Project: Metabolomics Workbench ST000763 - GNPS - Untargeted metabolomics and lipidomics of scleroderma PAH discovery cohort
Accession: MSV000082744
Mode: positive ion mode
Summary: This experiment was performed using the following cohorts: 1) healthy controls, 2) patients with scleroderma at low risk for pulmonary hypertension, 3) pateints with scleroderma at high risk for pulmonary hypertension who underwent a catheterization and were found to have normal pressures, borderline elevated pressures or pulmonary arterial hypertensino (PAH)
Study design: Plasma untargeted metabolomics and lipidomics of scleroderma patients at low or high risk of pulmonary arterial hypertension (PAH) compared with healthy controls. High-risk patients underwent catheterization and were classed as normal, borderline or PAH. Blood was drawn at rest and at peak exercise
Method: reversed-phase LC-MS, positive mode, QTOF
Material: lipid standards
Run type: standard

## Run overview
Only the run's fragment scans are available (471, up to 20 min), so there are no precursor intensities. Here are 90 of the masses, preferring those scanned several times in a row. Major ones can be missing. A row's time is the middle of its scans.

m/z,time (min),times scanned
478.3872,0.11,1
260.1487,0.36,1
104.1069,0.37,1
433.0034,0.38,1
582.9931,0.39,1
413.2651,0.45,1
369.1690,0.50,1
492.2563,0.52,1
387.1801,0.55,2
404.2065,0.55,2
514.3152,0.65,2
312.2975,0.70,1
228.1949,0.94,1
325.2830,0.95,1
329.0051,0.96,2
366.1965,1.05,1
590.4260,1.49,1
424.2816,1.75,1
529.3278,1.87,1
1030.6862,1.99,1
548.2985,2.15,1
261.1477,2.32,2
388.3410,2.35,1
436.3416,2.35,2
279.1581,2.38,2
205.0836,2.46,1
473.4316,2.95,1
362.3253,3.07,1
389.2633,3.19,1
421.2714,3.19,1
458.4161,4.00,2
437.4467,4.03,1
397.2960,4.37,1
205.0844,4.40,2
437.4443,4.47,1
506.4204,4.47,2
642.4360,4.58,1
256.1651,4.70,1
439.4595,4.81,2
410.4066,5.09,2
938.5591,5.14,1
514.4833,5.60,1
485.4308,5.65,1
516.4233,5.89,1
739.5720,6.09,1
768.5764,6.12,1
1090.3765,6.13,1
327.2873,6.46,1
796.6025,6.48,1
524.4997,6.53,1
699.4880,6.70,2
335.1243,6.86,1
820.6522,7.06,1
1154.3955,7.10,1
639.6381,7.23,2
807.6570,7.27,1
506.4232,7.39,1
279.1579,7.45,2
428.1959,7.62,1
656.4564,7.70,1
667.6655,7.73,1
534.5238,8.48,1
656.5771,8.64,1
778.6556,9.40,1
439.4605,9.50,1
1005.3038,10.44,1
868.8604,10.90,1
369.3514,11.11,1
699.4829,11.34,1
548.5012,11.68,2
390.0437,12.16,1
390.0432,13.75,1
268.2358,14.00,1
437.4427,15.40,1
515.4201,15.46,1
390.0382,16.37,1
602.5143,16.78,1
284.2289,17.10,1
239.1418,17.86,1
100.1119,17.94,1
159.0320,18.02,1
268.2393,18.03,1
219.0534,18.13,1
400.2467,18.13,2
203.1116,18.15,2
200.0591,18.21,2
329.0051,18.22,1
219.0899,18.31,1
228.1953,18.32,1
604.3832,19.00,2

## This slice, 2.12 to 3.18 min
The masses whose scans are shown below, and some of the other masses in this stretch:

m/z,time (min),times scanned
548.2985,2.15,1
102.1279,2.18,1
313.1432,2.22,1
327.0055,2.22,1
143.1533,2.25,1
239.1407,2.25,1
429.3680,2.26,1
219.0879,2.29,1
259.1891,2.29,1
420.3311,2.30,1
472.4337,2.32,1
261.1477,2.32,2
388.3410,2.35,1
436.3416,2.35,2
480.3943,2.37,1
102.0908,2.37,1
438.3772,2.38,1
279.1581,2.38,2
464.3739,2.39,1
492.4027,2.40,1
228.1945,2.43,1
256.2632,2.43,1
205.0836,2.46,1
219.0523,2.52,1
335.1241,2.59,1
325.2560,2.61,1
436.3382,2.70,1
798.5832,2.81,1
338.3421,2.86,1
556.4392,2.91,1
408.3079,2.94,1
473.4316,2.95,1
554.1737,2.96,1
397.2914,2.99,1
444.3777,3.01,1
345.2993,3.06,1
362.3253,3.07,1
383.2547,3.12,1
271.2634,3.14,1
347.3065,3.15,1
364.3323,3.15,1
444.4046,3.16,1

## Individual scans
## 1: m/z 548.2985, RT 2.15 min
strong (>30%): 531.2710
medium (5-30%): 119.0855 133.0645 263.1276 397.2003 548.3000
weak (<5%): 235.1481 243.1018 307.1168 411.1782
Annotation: Ion C33H42NO6+, likely [M+NH4]+ of C33H38O6; structure open. Confidence 0.90.
Annotated peaks:
- 119.0855: C9H11+
- 133.0645: C9H9O+
- 263.1276: C15H19O4+
- 397.2003: C24H29O5+
- 411.1782: C24H27O6+
- 531.2710: C33H39O6+ (NH3 lost)
- 548.3000: C33H42NO6+ (precursor)

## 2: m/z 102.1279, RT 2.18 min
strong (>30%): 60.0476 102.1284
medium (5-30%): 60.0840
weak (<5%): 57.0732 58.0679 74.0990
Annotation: Ion formula probably C6H16N+.

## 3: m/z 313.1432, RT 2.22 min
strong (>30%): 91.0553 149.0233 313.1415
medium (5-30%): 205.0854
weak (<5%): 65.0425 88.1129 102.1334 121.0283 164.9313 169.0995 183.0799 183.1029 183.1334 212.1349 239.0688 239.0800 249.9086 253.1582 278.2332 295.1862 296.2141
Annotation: [M+H]+ of C19H20O4; probably Benzyl butyl phthalate, CCCCOC(=O)c1ccccc1C(=O)OCc1ccccc1 or a near isomer. Confidence 0.81. Class: Benzene and substituted derivatives.
Annotated peaks:
- 91.0553: C7H7+
- 149.0233: C8H5O3+
- 205.0854: C12H13O3+
- 313.1415: C19H21O4+ (precursor)
Candidates for C19H20O4 [M+H]+, with the chance of each:
- Benzyl butyl phthalate, CCCCOC(=O)c1ccccc1C(=O)OCc1ccccc1 (0.45)
- none of these (0.55)

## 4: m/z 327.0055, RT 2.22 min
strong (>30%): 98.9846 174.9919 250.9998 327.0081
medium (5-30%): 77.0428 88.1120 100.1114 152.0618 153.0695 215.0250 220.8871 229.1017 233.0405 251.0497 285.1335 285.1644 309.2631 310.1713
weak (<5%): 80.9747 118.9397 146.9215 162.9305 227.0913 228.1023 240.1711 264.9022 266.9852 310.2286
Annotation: Ion formula probably C9H19Cl3O4P+.

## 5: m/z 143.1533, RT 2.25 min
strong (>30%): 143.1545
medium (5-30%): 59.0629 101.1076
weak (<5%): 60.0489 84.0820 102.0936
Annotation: Ion C8H19N2+, likely [M+H]+ of C8H18N2; structure open. Confidence 0.87. Class: Organonitrogen compounds.
Annotated peaks:
- 84.0820: C5H10N+ (C3H9N lost)
- 101.1076: C5H13N2+ (C3H6 lost)
- 143.1545: C8H19N2+ (precursor)
Candidates for C8H18N2 [M+H]+, with the chance of each:
- N,N'-di(propan-2-yl)ethene-1,2-diamine, CC(C)NC=CNC(C)C (0.06)
- N,N'-di(propan-2-yl)ethanimidamide, CC(=NC(C)C)NC(C)C (0.06)
- none of these (0.88)

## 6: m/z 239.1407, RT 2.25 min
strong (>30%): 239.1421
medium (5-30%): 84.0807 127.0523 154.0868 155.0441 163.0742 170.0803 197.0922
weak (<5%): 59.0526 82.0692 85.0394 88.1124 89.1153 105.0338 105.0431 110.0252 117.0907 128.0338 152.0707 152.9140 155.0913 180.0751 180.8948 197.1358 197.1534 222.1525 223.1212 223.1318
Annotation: Low-mass fragments fit 88.1124 C5H14N+, 85.0394 C3H5N2O+, 84.0807 C5H10N+.

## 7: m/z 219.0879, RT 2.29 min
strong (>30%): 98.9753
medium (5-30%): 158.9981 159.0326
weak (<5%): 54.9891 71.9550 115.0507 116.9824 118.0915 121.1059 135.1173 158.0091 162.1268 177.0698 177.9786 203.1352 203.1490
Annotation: Reads as metal adduct ion. Confidence 0.71.

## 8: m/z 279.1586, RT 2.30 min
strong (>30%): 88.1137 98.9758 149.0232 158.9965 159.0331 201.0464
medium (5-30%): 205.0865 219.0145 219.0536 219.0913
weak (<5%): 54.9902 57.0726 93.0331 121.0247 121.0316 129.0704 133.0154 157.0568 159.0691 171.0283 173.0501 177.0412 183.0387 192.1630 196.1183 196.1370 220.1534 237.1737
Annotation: Ion formula probably C16H23O4+. Possibly formed in the source. Much of the strong signal is not assigned to this ion.

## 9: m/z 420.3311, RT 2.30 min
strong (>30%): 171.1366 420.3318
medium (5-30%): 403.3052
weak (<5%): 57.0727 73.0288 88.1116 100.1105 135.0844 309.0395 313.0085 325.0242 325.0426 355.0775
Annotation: Precursor loses NH3 to 403.3052.

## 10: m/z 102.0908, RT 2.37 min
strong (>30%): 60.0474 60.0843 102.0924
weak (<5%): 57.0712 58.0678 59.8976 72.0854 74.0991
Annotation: Ion formula probably C5H12NO+.

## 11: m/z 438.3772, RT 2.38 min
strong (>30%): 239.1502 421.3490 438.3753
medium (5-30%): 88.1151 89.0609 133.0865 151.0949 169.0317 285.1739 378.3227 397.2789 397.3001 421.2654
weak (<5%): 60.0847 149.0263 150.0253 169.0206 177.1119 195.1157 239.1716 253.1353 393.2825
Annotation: Ion formula C23H52NO6+; adduct and structure open. This scan alone may not settle the call.

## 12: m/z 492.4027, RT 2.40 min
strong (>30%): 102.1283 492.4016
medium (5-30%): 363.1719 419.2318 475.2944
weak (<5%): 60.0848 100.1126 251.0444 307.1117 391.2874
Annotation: Ion formula probably C28H55NNaO4+. This ion alone may not settle the call. Confidence 0.85.
Annotated peaks:
- 102.1283: C6H16N+
- 492.4016: C28H55NNaO4+ (precursor)

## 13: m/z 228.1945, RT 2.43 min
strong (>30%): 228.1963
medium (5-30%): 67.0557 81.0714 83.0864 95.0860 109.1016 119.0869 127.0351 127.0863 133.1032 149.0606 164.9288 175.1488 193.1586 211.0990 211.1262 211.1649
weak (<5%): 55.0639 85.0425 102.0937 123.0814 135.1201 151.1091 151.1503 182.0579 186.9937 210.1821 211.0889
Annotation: Ion formula C13H26NO2+; adduct and structure open.

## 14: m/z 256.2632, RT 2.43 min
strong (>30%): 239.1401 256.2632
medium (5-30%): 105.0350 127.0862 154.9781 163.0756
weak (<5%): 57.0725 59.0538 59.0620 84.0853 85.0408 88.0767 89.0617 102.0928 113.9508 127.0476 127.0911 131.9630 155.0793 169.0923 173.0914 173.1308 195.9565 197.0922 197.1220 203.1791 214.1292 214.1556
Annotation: Ion formula probably C16H34NO+.

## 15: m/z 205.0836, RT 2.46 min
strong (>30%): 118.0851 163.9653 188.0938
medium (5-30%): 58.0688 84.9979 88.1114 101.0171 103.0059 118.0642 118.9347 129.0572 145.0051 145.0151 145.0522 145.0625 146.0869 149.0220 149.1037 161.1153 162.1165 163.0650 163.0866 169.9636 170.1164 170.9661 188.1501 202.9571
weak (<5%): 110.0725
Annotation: Precursor loses C4H8 to 149.0220, C2H4O2 to 145.0625. Low-mass fragments fit 88.1114 C5H14N+.

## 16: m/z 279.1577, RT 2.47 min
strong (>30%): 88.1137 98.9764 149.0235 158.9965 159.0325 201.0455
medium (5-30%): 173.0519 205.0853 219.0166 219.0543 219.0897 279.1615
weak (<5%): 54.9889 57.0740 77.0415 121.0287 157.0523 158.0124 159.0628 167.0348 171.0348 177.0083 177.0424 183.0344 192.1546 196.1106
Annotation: Likely calcium adduct ion: CaC10H27N2O4+. Confidence 0.73.

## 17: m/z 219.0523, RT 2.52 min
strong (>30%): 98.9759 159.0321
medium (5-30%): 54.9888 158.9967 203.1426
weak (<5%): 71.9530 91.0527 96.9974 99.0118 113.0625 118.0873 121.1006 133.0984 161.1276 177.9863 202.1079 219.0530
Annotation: Reads as metal adduct ion. Confidence 0.60.

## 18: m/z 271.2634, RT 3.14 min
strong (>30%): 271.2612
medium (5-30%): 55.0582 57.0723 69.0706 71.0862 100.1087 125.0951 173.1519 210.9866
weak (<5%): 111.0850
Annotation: Ion C17H35O2+, likely [M+H]+ of C17H34O2; structure open.

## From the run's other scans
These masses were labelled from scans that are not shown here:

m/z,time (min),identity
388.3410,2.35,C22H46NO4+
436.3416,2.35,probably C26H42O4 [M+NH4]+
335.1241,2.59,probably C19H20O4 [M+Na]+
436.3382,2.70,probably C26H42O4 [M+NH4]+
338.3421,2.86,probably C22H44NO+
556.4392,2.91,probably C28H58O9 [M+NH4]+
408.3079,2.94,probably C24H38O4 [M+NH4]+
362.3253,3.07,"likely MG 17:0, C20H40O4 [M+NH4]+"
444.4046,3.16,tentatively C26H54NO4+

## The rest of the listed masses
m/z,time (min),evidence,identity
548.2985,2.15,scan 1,probably C33H38O6 [M+NH4]+
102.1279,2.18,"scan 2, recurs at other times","tentatively C6H16N+ (perhaps background, or a peak's tail)"
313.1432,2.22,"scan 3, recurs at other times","likely Benzyl butyl phthalate or an isomer, C19H20O4 [M+H]+, usually a lab contaminant (perhaps background, or a peak's tail)"
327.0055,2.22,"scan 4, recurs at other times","tentatively C9H19Cl3O4P+ (perhaps background, or a peak's tail)"
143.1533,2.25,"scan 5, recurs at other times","probably C8H18N2 [M+H]+ (perhaps background, or a peak's tail)"
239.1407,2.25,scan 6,unassigned
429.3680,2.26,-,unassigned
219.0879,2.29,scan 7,probably a metal adduct ion
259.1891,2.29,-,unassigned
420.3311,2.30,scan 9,unassigned
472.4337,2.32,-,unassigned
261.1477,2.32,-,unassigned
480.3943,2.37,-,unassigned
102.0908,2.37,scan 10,tentatively C5H12NO+
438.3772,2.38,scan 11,probably C23H52NO6+
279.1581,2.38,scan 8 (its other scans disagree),tentatively C16H23O4+ (the spectrum may be mixed)
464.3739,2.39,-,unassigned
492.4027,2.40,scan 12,tentatively C28H55NNaO4+
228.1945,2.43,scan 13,probably C13H26NO2+
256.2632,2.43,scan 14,tentatively C16H34NO+
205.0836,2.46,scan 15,unassigned
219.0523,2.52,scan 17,probably a metal adduct ion
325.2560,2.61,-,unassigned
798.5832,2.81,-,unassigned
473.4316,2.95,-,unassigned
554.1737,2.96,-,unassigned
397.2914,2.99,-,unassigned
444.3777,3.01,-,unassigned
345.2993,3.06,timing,probably [M+H]+ of the molecule that gives 362.3253 (likely MG 17:0)
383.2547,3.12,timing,probably [M+K]+ of the molecule that gives 362.3253 (likely MG 17:0)
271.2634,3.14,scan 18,probably C17H34O2 [M+H]+
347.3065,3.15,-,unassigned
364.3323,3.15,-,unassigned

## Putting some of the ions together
- At 3.07 min, 3 masses probably come from one molecule, likely MG 17:0 (C20H40O4): 362.3253 [M+NH4]+, 345.2993 [M+H]+ and 383.2547 [M+K]+.